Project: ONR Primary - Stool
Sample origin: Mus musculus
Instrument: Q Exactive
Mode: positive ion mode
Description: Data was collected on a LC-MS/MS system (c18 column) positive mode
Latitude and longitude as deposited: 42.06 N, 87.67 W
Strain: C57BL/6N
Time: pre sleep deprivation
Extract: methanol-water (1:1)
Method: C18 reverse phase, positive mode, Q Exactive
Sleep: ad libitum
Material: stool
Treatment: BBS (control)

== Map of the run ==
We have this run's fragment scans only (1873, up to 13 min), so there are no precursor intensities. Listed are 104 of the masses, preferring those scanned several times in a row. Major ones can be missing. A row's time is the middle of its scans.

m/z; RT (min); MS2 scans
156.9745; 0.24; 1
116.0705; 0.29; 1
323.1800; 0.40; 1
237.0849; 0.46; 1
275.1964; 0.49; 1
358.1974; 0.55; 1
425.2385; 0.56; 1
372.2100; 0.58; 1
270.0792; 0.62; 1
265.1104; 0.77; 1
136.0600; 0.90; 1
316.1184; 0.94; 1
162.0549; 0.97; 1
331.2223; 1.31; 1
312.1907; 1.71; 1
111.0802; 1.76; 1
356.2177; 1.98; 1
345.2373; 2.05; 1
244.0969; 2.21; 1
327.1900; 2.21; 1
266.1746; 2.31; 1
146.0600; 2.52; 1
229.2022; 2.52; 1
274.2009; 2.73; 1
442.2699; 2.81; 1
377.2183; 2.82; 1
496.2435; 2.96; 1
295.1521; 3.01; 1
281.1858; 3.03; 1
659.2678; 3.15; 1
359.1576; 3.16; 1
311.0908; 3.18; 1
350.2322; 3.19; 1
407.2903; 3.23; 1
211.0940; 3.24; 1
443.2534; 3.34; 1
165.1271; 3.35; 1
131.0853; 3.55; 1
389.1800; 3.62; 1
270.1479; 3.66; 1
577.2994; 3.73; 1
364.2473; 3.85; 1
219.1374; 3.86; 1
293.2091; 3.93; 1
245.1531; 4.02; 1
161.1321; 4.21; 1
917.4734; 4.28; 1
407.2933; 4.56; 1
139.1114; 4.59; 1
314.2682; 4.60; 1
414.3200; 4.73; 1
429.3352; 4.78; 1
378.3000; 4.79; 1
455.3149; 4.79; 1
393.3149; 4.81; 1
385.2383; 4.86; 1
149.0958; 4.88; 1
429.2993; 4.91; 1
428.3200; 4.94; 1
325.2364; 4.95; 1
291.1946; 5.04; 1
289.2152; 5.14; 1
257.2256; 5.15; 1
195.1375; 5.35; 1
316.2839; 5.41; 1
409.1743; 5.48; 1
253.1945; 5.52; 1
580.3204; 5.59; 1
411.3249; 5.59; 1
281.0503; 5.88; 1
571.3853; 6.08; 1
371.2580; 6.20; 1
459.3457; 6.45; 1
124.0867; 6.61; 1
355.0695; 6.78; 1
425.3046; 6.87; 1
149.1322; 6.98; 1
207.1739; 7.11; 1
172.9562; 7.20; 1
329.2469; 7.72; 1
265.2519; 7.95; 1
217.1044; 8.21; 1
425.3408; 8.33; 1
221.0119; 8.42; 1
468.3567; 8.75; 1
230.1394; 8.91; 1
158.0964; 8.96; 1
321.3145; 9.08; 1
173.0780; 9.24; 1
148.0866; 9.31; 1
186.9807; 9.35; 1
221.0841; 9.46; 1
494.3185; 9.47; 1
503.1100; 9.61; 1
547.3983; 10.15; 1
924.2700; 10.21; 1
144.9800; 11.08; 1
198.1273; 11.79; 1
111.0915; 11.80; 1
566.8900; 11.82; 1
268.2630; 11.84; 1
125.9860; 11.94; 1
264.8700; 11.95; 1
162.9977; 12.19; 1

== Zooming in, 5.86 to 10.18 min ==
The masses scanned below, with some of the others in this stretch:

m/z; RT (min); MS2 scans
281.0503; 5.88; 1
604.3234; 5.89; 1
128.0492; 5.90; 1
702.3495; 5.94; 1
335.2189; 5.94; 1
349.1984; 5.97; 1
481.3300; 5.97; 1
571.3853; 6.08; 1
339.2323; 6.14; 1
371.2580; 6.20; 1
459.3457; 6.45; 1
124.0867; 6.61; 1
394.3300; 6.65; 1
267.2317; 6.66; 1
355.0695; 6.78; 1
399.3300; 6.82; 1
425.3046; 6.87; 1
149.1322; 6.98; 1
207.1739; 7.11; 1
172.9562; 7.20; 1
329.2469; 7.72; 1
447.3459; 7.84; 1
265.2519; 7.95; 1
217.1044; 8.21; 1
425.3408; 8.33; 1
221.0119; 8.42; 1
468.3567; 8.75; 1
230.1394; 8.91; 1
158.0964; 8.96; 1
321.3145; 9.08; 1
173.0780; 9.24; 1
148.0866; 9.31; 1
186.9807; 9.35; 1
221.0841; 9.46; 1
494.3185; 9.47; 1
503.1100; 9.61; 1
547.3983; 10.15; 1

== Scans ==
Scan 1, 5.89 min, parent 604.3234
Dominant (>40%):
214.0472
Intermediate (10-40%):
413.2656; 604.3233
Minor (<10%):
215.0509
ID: Best ion formula, uncertain: C34H47NNaO7+. Confidence 0.64.
Chance of each structure for C34H47NO7 [M+Na]+:
  CC(CCC(=O)O)C1CCC2C3C(O)CC4CC(OC(=O)CC5C(=O)Nc6ccccc65)CCC4(C)C3CC(O)C12C (in silico) (23%)
  none of these (77%)
Assigned peaks:
  214.0472: C10H9NNaO3+
  413.2656: C24H38NaO4+
  604.3233: precursor

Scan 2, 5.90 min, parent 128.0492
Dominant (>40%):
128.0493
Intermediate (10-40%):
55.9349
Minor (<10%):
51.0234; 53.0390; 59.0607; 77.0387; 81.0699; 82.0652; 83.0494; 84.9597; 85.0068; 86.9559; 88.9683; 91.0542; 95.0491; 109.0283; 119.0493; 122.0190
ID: Ion formula C9H6N+; adduct and structure open. This ion alone may not settle the call.

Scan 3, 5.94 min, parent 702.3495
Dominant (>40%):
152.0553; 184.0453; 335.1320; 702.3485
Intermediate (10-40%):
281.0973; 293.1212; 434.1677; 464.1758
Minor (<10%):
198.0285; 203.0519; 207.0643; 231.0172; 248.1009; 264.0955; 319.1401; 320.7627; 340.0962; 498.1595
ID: C33H53N5NaO8S+; most likely C33H53N5O8S as [M+Na]+. No structure assigned. This scan alone may not settle the call. Confidence 0.71.
Assigned peaks:
  152.0553: C4H10NO5+
  248.1009: C10H15N3NaO3+
  264.0955: C10H15N3NaO4+
  702.3485: precursor

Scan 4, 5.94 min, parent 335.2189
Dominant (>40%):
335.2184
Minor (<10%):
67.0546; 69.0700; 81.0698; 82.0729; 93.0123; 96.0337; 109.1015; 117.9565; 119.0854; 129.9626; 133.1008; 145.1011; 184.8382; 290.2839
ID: C18H32NaO4+; most likely C18H32O4 as [M+Na]+. No structure assigned. This scan alone may not settle the call. Confidence 0.71.
Assigned peaks:
  67.0546: C5H7+
  69.0700: C5H9+
  81.0698: C6H9+
  109.1015: C8H13+
  119.0854: C9H11+
  133.1008: C10H13+
  145.1011: C11H13+
  335.2184: precursor

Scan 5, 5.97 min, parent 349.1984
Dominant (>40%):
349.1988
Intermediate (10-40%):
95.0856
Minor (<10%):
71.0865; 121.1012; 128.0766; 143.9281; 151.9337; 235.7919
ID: Best ion formula, uncertain: C18H30NaO5+. Possibly formed in the source.

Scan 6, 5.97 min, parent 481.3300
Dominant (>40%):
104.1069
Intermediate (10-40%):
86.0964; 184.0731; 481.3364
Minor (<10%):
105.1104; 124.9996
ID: Small ions: 104.1069 C5H14NO+, 86.0964 C5H12N+. Commonly read as 104.1069 (choline), though other structures fit. No formula scored well. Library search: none.

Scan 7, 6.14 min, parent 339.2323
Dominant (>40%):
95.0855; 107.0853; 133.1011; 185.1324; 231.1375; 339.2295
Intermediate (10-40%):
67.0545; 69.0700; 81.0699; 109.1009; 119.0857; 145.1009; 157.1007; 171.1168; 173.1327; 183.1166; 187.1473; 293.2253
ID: Ranked ion formulas (unconfirmed): C23H31O2+, score 0.74. Under C23H31O2+: assigned ions: 293.2253 C22H29+, 231.1375 C15H19O2+, 187.1473 C14H19+, 185.1324 C14H17+, 183.1166 C14H15+, 173.1327 C13H17+, 171.1168 C13H15+, 157.1007 C12H13+, 145.1009 C11H13+, 133.1011 C10H13+, 119.0857 C9H11+, 109.1009 C8H13+, 107.0853 C8H11+, 95.0855 C7H11+, 81.0699 C6H9+, 69.0700 C5H9+, 67.0545 C5H7+. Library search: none. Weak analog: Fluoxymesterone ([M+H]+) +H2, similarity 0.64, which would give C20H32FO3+.

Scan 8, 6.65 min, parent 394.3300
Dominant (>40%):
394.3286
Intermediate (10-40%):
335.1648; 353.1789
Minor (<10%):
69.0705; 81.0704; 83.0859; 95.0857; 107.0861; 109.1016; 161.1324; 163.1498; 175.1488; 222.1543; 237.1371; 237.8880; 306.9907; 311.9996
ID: Small ions: 161.1324 C12H17+, 109.1016 C8H13+, 95.0857 C7H11+, 83.0859 C6H11+, 81.0704 C6H9+. No formula scored well. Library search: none.

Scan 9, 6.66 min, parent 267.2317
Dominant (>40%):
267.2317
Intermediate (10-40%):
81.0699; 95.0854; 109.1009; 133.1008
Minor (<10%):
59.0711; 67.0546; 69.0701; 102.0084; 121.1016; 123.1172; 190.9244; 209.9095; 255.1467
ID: C17H31O2+; most likely C17H30O2 as [M+H]+. No structure assigned. Confidence 0.84.
Chance of each structure for C17H30O2 [M+H]+:
  Hydroprene, CCOC(=O)C=C(C)C=CCC(C)CCCC(C)C (32%)
  [(4E)-5,9-dimethyldeca-4,8-dienyl] 3-methylbutanoate, CC(C)=CCCC(C)=CCCCOC(=O)CC(C)C (6%)
  none of these (62%)
Assigned peaks:
  67.0546: C5H7+
  69.0701: C5H9+
  81.0699: C6H9+
  95.0854: C7H11+
  109.1009: C8H13+
  121.1016: C9H13+
  123.1172: C9H15+
  133.1008: C10H13+
  267.2317: precursor

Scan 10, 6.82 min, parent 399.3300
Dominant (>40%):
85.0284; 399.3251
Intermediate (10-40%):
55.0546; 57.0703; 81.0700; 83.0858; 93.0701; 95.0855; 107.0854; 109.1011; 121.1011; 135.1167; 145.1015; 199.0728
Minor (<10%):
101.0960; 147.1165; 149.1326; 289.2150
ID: Small ions: 149.1326 C11H17+, 147.1165 C11H15+, 145.1015 C11H13+, 135.1167 C10H15+, 121.1011 C9H13+, 109.1011 C8H13+, 107.0854 C8H11+, 101.0960 C6H13O+, 95.0855 C7H11+, 93.0701 C7H9+, 85.0284 C4H5O2+, 83.0858 C6H11+, 81.0700 C6H9+, 57.0703 C4H9+, 55.0546 C4H7+. No formula scored well. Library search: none.

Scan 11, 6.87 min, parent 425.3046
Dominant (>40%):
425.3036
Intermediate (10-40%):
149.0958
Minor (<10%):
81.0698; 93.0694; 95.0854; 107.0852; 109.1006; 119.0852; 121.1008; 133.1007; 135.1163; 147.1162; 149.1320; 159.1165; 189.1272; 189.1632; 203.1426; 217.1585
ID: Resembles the [M+H]+ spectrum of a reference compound (COC(=O)C1(C)CCC2(C)CCC3(C)C(=C2C1)CC(=O)C1C2(C)CCC(=O)C(C)(C)C2CCC13C, m/z 483.3469); the precursor differs by -C3H6O. So [M+H]+ of C28H40O3. The formula is firmer than the structure.
Assigned peaks:
  81.0698: C6H9+
  93.0694: C7H9+
  95.0854: C7H11+
  107.0852: C8H11+
  109.1006: C8H13+
  119.0852: C9H11+
  121.1008: C9H13+
  133.1007: C10H13+
  135.1163: C10H15+
  147.1162: C11H15+
  149.0958: C10H13O+
  149.1320: C11H17+
  159.1165: C12H15+
  189.1632: C14H21+
  217.1585: C15H21O+
  425.3036: precursor

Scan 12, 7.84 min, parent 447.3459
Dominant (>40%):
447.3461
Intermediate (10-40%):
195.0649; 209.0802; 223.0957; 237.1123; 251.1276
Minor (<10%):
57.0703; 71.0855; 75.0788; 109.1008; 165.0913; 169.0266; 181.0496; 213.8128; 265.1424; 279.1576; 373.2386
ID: Ion formula C28H47O4+; adduct and structure open. Confidence 0.93.
Assigned peaks:
  57.0703: C4H9+
  71.0855: C5H11+
  109.1008: C8H13+
  165.0913: C10H13O2+
  181.0496: C9H9O4+
  195.0649: C10H11O4+
  209.0802: C11H13O4+
  223.0957: C12H15O4+
  237.1123: C13H17O4+
  251.1276: C14H19O4+
  265.1424: C15H21O4+
  279.1576: C16H23O4+
  447.3461: precursor

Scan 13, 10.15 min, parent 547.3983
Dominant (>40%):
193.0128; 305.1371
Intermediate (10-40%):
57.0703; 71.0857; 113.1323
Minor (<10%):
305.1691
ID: Ion formula C33H55O6+; adduct and structure open. Confidence 1.00. Class: Benzene and substituted derivatives.
Assigned peaks:
  57.0703: C4H9+
  71.0857: C5H11+
  113.1323: C8H17+
  193.0128: C9H5O5+
  305.1371: C17H21O5+

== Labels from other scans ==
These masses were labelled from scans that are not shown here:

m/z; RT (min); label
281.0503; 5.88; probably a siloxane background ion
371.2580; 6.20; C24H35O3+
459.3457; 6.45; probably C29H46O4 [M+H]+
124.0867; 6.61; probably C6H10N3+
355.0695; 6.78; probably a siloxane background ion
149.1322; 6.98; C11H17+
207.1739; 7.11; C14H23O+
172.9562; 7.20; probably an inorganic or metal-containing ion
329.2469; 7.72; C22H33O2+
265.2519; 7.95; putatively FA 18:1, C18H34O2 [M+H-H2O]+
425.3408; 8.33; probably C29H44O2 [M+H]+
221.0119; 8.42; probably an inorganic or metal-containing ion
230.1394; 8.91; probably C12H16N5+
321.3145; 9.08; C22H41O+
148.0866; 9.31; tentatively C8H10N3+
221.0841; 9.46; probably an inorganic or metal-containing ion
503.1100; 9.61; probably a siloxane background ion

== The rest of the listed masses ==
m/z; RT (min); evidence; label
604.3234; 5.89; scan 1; tentatively C34H47NNaO7+
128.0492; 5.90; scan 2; probably C9H6N+
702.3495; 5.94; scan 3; probably C33H53N5O8S [M+Na]+
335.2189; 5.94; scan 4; probably C18H32O4 [M+Na]+
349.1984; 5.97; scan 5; tentatively C18H30NaO5+
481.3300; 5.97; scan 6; unknown
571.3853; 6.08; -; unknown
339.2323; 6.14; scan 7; unknown
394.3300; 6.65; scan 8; unknown
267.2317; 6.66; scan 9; probably C17H30O2 [M+H]+
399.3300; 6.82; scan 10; unknown
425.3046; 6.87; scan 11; probably C28H40O3 [M+H]+
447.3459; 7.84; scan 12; C28H47O4+
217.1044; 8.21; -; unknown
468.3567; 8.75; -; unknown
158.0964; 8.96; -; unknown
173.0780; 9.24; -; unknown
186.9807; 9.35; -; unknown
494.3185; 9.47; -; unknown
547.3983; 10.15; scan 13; C33H55O6+